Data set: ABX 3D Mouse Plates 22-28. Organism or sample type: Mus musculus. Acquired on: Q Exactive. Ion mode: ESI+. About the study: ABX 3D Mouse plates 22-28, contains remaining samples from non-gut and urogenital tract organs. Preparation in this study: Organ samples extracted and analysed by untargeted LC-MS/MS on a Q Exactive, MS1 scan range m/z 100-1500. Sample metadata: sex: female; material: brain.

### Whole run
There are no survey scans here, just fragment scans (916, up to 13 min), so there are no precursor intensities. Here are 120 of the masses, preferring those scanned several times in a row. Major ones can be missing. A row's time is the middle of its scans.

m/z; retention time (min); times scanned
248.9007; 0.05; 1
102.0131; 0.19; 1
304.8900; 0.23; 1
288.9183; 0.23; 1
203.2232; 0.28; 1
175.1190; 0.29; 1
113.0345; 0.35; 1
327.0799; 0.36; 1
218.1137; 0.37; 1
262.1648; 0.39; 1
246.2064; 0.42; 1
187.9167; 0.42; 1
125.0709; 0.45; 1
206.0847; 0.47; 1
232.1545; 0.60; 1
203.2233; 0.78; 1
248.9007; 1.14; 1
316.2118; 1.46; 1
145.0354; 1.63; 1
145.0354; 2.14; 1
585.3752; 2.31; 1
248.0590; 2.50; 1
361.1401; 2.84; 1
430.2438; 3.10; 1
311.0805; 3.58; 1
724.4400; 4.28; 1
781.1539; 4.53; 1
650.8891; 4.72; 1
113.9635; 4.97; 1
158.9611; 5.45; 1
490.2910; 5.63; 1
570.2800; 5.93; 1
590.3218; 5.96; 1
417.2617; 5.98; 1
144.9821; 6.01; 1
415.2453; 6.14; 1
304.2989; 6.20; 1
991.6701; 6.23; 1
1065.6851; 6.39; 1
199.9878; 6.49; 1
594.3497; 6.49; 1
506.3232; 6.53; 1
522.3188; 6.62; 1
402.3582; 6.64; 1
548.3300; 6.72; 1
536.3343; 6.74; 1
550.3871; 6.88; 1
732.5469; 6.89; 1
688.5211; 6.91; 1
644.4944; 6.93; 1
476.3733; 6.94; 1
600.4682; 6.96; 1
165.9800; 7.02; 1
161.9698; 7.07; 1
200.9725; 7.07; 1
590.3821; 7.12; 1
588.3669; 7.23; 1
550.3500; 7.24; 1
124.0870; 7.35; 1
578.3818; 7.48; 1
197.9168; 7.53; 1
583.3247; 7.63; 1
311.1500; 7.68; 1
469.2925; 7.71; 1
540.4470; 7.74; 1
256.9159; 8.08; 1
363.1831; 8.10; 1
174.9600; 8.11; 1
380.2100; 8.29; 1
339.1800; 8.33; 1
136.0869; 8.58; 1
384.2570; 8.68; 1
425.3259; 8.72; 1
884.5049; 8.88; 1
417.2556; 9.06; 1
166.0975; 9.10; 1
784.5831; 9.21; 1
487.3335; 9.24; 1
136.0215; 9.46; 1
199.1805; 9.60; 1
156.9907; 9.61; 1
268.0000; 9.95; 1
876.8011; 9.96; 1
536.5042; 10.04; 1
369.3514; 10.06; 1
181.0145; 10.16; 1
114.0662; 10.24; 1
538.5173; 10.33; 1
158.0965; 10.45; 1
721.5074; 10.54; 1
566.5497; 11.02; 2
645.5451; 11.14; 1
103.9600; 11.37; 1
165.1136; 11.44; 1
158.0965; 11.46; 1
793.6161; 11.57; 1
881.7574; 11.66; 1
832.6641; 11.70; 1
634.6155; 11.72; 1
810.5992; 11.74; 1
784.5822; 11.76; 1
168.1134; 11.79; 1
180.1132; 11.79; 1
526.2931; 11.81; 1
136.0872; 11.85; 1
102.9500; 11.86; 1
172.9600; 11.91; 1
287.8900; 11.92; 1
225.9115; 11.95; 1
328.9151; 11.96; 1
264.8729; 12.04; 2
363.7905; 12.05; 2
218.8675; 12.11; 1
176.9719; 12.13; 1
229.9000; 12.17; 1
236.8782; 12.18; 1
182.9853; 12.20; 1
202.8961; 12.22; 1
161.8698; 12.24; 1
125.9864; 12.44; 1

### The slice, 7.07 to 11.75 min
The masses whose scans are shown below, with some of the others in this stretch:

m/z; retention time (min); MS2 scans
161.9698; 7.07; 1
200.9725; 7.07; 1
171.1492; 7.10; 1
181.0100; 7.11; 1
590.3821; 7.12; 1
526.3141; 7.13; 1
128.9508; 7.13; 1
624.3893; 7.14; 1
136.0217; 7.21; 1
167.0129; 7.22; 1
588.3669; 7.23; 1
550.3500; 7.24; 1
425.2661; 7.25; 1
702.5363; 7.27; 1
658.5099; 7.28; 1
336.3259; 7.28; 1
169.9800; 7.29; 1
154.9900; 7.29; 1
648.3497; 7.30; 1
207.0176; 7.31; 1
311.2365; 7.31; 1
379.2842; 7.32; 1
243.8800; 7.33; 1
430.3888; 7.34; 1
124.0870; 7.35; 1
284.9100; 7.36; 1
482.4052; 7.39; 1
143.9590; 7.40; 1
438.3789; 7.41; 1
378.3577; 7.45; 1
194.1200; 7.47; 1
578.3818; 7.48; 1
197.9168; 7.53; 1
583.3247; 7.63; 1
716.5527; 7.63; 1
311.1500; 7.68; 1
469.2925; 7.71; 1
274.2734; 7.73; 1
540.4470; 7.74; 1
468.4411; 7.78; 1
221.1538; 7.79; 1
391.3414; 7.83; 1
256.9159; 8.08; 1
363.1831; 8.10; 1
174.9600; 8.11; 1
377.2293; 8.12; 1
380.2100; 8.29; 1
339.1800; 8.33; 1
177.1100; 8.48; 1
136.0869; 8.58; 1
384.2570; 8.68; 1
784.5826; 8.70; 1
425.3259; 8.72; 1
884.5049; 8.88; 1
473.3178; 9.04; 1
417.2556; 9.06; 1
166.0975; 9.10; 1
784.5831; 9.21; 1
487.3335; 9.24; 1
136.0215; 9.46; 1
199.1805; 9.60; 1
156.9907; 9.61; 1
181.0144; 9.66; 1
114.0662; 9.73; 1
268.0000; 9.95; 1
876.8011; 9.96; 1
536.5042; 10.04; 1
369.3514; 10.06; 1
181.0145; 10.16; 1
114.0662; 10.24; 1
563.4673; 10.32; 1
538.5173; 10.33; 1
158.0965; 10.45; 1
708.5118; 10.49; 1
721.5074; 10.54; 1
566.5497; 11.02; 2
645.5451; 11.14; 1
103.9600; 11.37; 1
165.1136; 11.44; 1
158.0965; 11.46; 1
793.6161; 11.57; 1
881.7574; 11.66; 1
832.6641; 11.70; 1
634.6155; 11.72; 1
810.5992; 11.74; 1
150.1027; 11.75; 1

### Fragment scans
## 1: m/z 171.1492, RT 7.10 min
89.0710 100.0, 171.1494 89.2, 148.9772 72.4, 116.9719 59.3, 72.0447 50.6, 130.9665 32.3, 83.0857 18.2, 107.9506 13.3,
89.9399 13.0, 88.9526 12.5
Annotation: Tentatively 3-Cyclohexyl-1,1-dimethylurea, CN(C)C(=O)NC1CCCCC1 or a related isomer (C9H18N2O, [M+H]+).

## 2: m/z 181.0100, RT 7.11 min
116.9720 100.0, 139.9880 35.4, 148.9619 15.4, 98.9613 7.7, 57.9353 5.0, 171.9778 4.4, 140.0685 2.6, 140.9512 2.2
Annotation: Likely inorganic or metal-containing ion. (p = 0.80)

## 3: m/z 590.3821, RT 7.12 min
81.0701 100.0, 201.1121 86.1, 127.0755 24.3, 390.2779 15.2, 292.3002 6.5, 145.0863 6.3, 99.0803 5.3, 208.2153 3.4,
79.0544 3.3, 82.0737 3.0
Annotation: Ion formula probably C30H57NO8P+.
Assigned peaks: 390.2779 C20H41NO4P+ | 292.3002 C20H38N+ | 201.1121 C10H17O4+ | 145.0863 C7H13O3+ | 127.0755 C7H11O2+ | 99.0803 C6H11O+ | 81.0701 C6H9+

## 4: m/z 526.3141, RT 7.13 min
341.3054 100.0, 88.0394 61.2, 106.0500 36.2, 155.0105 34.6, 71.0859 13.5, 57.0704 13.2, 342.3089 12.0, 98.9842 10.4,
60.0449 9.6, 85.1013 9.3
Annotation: A weak lead: LPS 18:0, C24H48NO9P, [M+H]+. (p = 0.70).
Assigned peaks: 341.3054 C21H41O3+ (loss of C3H8NO6P) | 155.0105 C3H8O5P+ | 106.0500 C3H8NO3+ | 98.9842 H4O4P+ | 88.0394 C3H6NO2+ | 85.1013 C6H13+ | 71.0859 C5H11+ | 60.0449 C2H6NO+ | 57.0704 C4H9+

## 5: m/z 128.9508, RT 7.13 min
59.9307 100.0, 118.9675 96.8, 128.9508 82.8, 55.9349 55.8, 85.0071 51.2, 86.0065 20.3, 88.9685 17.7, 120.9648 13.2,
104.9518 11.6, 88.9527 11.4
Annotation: Likely inorganic or metal-containing ion. (p = 0.80)

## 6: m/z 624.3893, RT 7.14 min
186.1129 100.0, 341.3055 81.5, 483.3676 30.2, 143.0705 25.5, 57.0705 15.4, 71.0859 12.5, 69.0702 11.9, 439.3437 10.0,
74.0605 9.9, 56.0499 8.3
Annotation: Ranked ion formulas (unconfirmed): C37H54NO7+, score 0.74; C30H59NO10P+, score 0.12. If C37H54NO7+: fragments: 439.3437 C26H47O5+, 341.3055 C21H41O3+, 186.1129 C9H16NO3+, 143.0705 C7H11O3+, 74.0605 C3H8NO+, 71.0859 C5H11+, 69.0702 C5H9+, 57.0705 C4H9+, 56.0499 C3H6N+. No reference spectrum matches.

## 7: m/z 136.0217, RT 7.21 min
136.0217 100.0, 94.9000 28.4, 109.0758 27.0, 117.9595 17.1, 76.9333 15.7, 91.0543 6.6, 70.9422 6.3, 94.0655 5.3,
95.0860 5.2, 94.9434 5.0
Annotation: Likely inorganic or metal-containing ion. This scan alone may not settle the call. (p = 0.78)

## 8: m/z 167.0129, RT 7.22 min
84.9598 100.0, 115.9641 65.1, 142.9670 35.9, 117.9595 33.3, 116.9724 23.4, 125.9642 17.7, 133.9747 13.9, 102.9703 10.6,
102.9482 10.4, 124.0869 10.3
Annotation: Likely inorganic or metal-containing ion. (p = 0.80)

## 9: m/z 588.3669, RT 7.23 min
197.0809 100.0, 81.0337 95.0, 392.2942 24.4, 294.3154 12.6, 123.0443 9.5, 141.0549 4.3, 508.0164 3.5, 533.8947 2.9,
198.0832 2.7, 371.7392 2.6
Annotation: Ion formula probably C30H55NO8P+. Another ion of the same compound would help confirm this. (p = 0.58).
Assigned peaks: 294.3154 C20H40N+ | 197.0809 C10H13O4+ | 141.0549 C7H9O3+ | 123.0443 C7H7O2+ | 81.0337 C5H5O+

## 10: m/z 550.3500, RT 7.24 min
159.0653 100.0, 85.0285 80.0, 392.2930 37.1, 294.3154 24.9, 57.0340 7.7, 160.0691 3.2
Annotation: A weak lead: PE O-22:2;O, C27H52NO8P, [M+H]+. (p = 0.84).
Assigned peaks: 392.2930 C20H43NO4P+ (loss of C7H10O4) | 294.3154 C20H40N+ | 159.0653 C7H11O4+ | 85.0285 C4H5O2+ | 57.0340 C3H5O+

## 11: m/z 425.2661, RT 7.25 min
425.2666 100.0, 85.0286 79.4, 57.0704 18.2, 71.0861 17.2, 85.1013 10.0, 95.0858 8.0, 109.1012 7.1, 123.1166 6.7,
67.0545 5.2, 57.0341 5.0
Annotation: A weak lead: MG 22:6, C25H38O4, [M+Na]+. Another ion of the same compound would help confirm this. (p = 0.68).
Assigned peaks: 425.2666 C25H38NaO4+ (precursor) | 123.1166 C9H15+ | 109.1012 C8H13+ | 95.0858 C7H11+ | 85.1013 C6H13+ | 85.0286 C4H5O2+ | 71.0861 C5H11+ | 67.0545 C5H7+ | 57.0704 C4H9+ | 57.0341 C3H5O+

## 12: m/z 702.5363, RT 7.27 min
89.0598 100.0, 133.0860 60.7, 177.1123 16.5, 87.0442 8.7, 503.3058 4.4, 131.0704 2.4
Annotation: Ion C35H76NO12+, likely [M+NH4]+ of C35H72O12; structure open. (p = 0.87). Class: Organooxygen compounds.
Assigned peaks: 503.3058 C22H47O12+ (loss of C13H29N) | 177.1123 C8H17O4+ | 133.0860 C6H13O3+ | 89.0598 C4H9O2+ | 87.0442 C4H7O2+
Structure candidates for C35H72O12 [M+NH4]+, most likely first: 0.46 CCCCCCCCCCCCCOCCOCCOCCOCCOCCOCCOCCOCCOCCOCCOCCO | 0.04 CC(C)CCCCCCCCCCOCCOCCOCCOCCOCCOCCOCCOCCOCCOCCOCCO | 0.50 other

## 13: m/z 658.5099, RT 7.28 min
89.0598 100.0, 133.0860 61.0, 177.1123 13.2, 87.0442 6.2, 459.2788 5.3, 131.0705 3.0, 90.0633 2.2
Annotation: Ion C33H72NO11+, likely [M+NH4]+ of C33H68O11; structure open. (p = 0.78). Class: Organooxygen compounds.
Assigned peaks: 459.2788 C20H43O11+ (loss of C13H29N) | 177.1123 C8H17O4+ | 133.0860 C6H13O3+ | 89.0598 C4H9O2+ | 87.0442 C4H7O2+
Structure candidates for C33H68O11 [M+NH4]+, most likely first: 0.23 C13-Alcohol-10-ethoxylate, CCCCCCCCCCCCCOCCOCCOCCOCCOCCOCCOCCOCCOCCOCCO | 0.20 CCCCCCCCCCCC(C)OCCOCCOCCOCCOCCOCCOCCOCCOCCOCCO | 0.05 CC(C)CCCCCCCCCCOCCOCCOCCOCCOCCOCCOCCOCCOCCOCCO | 0.52 other

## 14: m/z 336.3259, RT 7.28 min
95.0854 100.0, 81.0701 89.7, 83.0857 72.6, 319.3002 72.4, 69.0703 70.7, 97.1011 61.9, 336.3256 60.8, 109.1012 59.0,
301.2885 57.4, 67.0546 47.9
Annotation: A weak lead: FA 22:2 amide, C22H41NO, [M+H]+. (p = 0.61).
Assigned peaks: 336.3256 C22H42NO+ (precursor) | 319.3002 C22H39O+ (loss of NH3) | 301.2885 C22H37+ (loss of H2O + NH3) | 109.1012 C8H13+ | 97.1011 C7H13+ | 95.0854 C7H11+ | 83.0857 C6H11+ | 81.0701 C6H9+ | 69.0703 C5H9+ | 67.0546 C5H7+

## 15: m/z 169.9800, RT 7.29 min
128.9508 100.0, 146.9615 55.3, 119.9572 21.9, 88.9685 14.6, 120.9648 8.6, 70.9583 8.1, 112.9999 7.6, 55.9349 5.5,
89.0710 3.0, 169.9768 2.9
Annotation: Likely inorganic or metal-containing ion. (p = 0.80)

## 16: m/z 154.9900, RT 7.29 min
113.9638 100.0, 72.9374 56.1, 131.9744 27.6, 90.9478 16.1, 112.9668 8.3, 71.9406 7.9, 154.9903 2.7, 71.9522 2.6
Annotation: Likely inorganic or metal-containing ion. (p = 0.80)

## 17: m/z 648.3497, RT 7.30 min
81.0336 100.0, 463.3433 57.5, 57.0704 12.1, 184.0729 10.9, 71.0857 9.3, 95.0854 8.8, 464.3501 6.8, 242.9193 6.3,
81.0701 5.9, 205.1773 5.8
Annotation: Ion formula probably C31H55NO11P+. (p = 0.54).
Assigned peaks: 464.3501 C24H51NO5P+ (loss of C7H4O6) | 463.3433 C28H47O5+ (loss of C3H8NO6P) | 184.0729 C5H15NO4P+ | 95.0854 C7H11+ | 81.0701 C6H9+ | 81.0336 C5H5O+ | 71.0857 C5H11+ | 57.0704 C4H9+

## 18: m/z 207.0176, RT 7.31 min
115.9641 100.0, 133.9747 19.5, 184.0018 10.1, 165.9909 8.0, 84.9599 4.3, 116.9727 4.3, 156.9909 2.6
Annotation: Likely inorganic or metal-containing ion. (p = 0.80)

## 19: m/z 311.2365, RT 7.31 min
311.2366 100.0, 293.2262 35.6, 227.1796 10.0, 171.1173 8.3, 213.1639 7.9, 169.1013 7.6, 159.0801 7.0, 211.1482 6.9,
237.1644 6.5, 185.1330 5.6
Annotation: A weak lead: FA 22:6, C22H32O2, [M+H-H2O]+. (p = 0.62).
Assigned peaks: 311.2366 C22H31O+ (precursor) | 293.2262 C22H29+ (loss of H2O) | 237.1644 C18H21+ (loss of C4H10O) | 227.1796 C17H23+ (loss of C5H8O) | 213.1639 C16H21+ (loss of C6H10O) | 211.1482 C16H19+ (loss of C6H12O) | 185.1330 C14H17+ (loss of C8H14O) | 171.1173 C13H15+ (loss of C9H16O) | 169.1013 C13H13+ (loss of C9H18O) | 159.0801 C11H11O+ (loss of C11H20)

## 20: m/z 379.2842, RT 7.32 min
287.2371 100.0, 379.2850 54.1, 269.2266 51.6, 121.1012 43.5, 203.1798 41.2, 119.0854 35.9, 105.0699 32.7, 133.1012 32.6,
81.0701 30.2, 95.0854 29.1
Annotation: Ion C23H39O4+, likely [M+H]+ of C23H38O4; structure open. (p = 0.97). Class: Glycerolipids.
Assigned peaks: 379.2850 C23H39O4+ (precursor) | 287.2371 C20H31O+ (loss of C3H8O3) | 269.2266 C20H29+ | 203.1798 C15H23+ (loss of C8H16O4) | 133.1012 C10H13+ | 121.1012 C9H13+ | 119.0854 C9H11+ | 105.0699 C8H9+ | 95.0854 C7H11+ | 81.0701 C6H9+

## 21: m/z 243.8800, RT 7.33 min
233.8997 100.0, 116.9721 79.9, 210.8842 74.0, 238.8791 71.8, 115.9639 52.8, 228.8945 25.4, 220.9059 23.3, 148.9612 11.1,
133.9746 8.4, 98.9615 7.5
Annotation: Likely inorganic or metal-containing ion. (p = 0.80)

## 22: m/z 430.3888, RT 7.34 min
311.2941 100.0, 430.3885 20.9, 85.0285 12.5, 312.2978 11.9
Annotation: Ion formula probably C25H52NO4+. (p = 0.87).
Assigned peaks: 430.3885 C25H52NO4+ (precursor) | 311.2941 C20H39O2+ (loss of C5H13NO2) | 85.0285 C4H5O2+
Structure candidates for C25H52NO4 [M]+, most likely first: 0.45 bis(2-hydroxyethyl)-methyl-(2-octadecanoyloxyethyl)azanium, CCCCCCCCCCCCCCCCCC(=O)OCC[N+](C)(CCO)CCO | 0.55 other

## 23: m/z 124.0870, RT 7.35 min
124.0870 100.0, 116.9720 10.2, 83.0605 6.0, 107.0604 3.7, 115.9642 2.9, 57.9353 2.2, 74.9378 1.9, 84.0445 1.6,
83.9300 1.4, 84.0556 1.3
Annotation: Composition C6H10N3+; not identified further.

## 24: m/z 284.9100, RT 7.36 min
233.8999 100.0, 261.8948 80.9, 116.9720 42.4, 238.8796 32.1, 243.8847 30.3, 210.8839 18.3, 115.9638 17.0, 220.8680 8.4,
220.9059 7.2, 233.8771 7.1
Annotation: Likely inorganic or metal-containing ion. (p = 0.80)

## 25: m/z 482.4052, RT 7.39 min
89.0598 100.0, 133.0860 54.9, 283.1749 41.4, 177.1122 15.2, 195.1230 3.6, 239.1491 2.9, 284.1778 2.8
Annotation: Ion C25H56NO7+, likely [M+NH4]+ of C25H52O7; structure open. (p = 0.89). Class: Organooxygen compounds.
Assigned peaks: 283.1749 C12H27O7+ (loss of C13H29N)
Structure candidates for C25H52O7 [M+NH4]+, most likely first: 0.27 CCCCCCCCCCCCCOCCOCCOCCOCCOCCOCCO | 0.08 CCCCCCCCCCCC(C)OCCOCCOCCOCCOCCOCCO (in silico) | 0.65 other

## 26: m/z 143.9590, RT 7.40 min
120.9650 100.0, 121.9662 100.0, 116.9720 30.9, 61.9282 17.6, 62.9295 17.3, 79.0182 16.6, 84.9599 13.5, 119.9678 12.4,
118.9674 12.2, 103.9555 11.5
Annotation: Likely inorganic or metal-containing ion. (p = 0.80)

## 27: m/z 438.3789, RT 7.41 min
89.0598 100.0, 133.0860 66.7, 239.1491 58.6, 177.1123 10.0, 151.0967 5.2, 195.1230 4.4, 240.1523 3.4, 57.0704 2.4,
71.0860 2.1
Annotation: Ion C23H52NO6+, likely [M+NH4]+ of C23H48O6; structure open. (p = 0.89). Class: Organooxygen compounds.
Assigned peaks: 239.1491 C10H23O6+ (loss of C13H29N) | 195.1230 C8H19O5+ | 151.0967 C6H15O4+
Structure candidates for C23H48O6 [M+NH4]+, most likely first: 0.20 2-[2-[2-[2-(2-tridecoxyethoxy)ethoxy]ethoxy]ethoxy]ethanol, CCCCCCCCCCCCCOCCOCCOCCOCCOCCO | 0.11 CCCCCCCCCCCC(C)OCCOCCOCCOCCOCCO (in silico) | 0.69 other

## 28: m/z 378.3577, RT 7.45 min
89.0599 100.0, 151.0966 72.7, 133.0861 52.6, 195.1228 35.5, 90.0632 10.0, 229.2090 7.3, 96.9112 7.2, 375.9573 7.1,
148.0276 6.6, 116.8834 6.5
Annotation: Ion formula probably C21H48NO4+. (p = 0.62).
Assigned peaks: 151.0966 C6H15O4+
Structure candidates for C21H44O4 [M+NH4]+, most likely first: 0.47 2-[2-(2-pentadecoxyethoxy)ethoxy]ethanol, CCCCCCCCCCCCCCCOCCOCCOCCO | 0.53 other

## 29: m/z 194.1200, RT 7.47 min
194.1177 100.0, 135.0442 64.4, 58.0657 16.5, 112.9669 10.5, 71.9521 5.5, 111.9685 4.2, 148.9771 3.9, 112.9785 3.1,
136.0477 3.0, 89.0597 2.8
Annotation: Ion C11H16NO2+, likely [M+H]+ of C11H15NO2; structure open. (p = 0.86).
Assigned peaks: 194.1177 C11H16NO2+ (precursor) | 135.0442 C8H7O2+ (loss of C3H9N) | 58.0657 C3H8N+ (loss of C8H8O2)
Structure candidates for C11H15NO2 [M+H]+, most likely first: 0.35 Butyl 4-aminobenzoate, CCCCOC(=O)c1ccc(N)cc1 | 0.04 pentyl pyridine-4-carboxylate, CCCCCOC(=O)c1ccncc1 | 0.61 other

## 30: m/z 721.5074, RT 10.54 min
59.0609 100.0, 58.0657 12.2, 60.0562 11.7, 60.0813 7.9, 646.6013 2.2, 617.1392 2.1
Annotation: Fragments with one fitting formula: 60.0813 C3H10N+, 59.0609 C2H7N2+, 58.0657 C3H8N+. No confident formula. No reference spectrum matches.

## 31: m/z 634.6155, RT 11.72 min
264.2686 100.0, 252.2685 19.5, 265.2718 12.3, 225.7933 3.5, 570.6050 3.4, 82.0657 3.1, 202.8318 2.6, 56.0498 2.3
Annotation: A weak lead: Cer 41:2;O2, C41H79NO3, [M+H]+. This scan alone may not settle the call. (p = 0.67).
Assigned peaks: 264.2686 C18H34N+ | 252.2685 C17H34N+

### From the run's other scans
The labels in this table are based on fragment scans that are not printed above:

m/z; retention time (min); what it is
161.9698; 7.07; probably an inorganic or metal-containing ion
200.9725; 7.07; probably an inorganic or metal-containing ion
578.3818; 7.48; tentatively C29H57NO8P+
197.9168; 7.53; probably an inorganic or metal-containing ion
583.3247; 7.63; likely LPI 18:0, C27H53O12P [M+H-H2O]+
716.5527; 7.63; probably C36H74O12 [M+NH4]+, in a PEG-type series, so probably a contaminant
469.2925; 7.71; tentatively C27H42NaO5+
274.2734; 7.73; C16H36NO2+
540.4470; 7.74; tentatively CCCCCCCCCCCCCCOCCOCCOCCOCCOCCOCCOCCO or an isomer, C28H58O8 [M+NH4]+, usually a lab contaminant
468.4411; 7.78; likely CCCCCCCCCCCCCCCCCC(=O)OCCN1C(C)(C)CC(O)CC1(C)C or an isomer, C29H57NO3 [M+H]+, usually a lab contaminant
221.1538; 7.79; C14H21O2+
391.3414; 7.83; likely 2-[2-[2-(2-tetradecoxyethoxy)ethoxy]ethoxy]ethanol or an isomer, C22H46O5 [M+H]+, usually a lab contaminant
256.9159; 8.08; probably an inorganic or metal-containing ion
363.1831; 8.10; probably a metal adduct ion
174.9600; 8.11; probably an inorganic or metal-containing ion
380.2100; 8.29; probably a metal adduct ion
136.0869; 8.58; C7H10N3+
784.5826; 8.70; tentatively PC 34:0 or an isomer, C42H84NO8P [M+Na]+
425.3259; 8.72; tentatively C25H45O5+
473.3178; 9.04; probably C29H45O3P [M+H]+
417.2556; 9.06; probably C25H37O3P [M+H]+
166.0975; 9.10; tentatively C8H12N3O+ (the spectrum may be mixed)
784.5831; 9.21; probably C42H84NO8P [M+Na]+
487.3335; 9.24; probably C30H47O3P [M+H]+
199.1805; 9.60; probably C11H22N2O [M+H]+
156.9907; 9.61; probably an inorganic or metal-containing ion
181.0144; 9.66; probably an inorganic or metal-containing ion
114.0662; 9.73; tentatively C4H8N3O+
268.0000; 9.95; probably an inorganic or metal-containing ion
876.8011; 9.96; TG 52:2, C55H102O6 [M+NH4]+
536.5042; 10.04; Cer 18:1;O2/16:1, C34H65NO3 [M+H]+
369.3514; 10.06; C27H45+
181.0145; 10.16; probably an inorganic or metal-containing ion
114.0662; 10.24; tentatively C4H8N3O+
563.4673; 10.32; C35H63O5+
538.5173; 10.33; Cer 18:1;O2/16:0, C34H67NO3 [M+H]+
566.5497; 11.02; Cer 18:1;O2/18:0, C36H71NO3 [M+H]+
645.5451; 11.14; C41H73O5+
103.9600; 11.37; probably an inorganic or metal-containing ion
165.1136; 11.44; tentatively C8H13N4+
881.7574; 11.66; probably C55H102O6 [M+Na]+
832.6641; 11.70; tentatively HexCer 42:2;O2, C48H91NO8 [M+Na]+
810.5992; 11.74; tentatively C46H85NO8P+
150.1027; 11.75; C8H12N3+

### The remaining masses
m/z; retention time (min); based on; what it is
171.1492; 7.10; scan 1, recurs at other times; tentatively 3-Cyclohexyl-1,1-dimethylurea or an isomer, C9H18N2O [M+H]+ (perhaps background, or a peak's tail)
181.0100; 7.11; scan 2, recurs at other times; probably an inorganic or metal-containing ion (perhaps background, or a peak's tail)
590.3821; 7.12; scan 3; tentatively C30H57NO8P+
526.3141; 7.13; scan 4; tentatively LPS 18:0, C24H48NO9P [M+H]+
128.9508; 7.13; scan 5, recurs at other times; probably an inorganic or metal-containing ion (perhaps background, or a peak's tail)
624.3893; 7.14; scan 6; unknown
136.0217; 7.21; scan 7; probably an inorganic or metal-containing ion
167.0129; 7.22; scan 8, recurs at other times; probably an inorganic or metal-containing ion (perhaps background, or a peak's tail)
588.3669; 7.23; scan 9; tentatively C30H55NO8P+
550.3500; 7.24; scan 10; tentatively PE O-22:2;O, C27H52NO8P [M+H]+
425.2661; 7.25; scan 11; tentatively MG 22:6, C25H38O4 [M+Na]+
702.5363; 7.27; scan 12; probably C35H72O12 [M+NH4]+
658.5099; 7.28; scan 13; probably C33H68O11 [M+NH4]+
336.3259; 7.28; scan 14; tentatively FA 22:2 amide, C22H41NO [M+H]+, usually a lab contaminant
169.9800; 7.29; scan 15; probably an inorganic or metal-containing ion
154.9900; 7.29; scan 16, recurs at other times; probably an inorganic or metal-containing ion (perhaps background, or a peak's tail)
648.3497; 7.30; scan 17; tentatively C31H55NO11P+
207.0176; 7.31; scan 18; probably an inorganic or metal-containing ion
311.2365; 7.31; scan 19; tentatively FA 22:6, C22H32O2 [M+H-H2O]+
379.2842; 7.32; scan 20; probably C23H38O4 [M+H]+
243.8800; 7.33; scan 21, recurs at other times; probably an inorganic or metal-containing ion (perhaps background, or a peak's tail)
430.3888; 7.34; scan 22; tentatively C25H52NO4+
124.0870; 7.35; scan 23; probably C6H10N3+
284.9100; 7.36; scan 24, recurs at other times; probably an inorganic or metal-containing ion (perhaps background, or a peak's tail)
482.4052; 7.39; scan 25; probably C25H52O7 [M+NH4]+, in a PEG-type series, so probably a contaminant
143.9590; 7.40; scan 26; probably an inorganic or metal-containing ion
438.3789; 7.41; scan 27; probably C23H48O6 [M+NH4]+, in a PEG-type series, so probably a contaminant
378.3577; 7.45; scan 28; tentatively C21H48NO4+
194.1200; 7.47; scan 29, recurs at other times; probably C11H15NO2 [M+H]+ (perhaps background, or a peak's tail)
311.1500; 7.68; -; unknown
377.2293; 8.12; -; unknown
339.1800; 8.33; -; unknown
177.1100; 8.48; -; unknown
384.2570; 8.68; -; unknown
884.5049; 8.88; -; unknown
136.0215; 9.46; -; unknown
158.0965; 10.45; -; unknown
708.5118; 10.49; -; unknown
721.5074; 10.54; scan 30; unknown
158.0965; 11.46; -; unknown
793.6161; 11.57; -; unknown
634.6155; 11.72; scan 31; tentatively Cer 41:2;O2, C41H79NO3 [M+H]+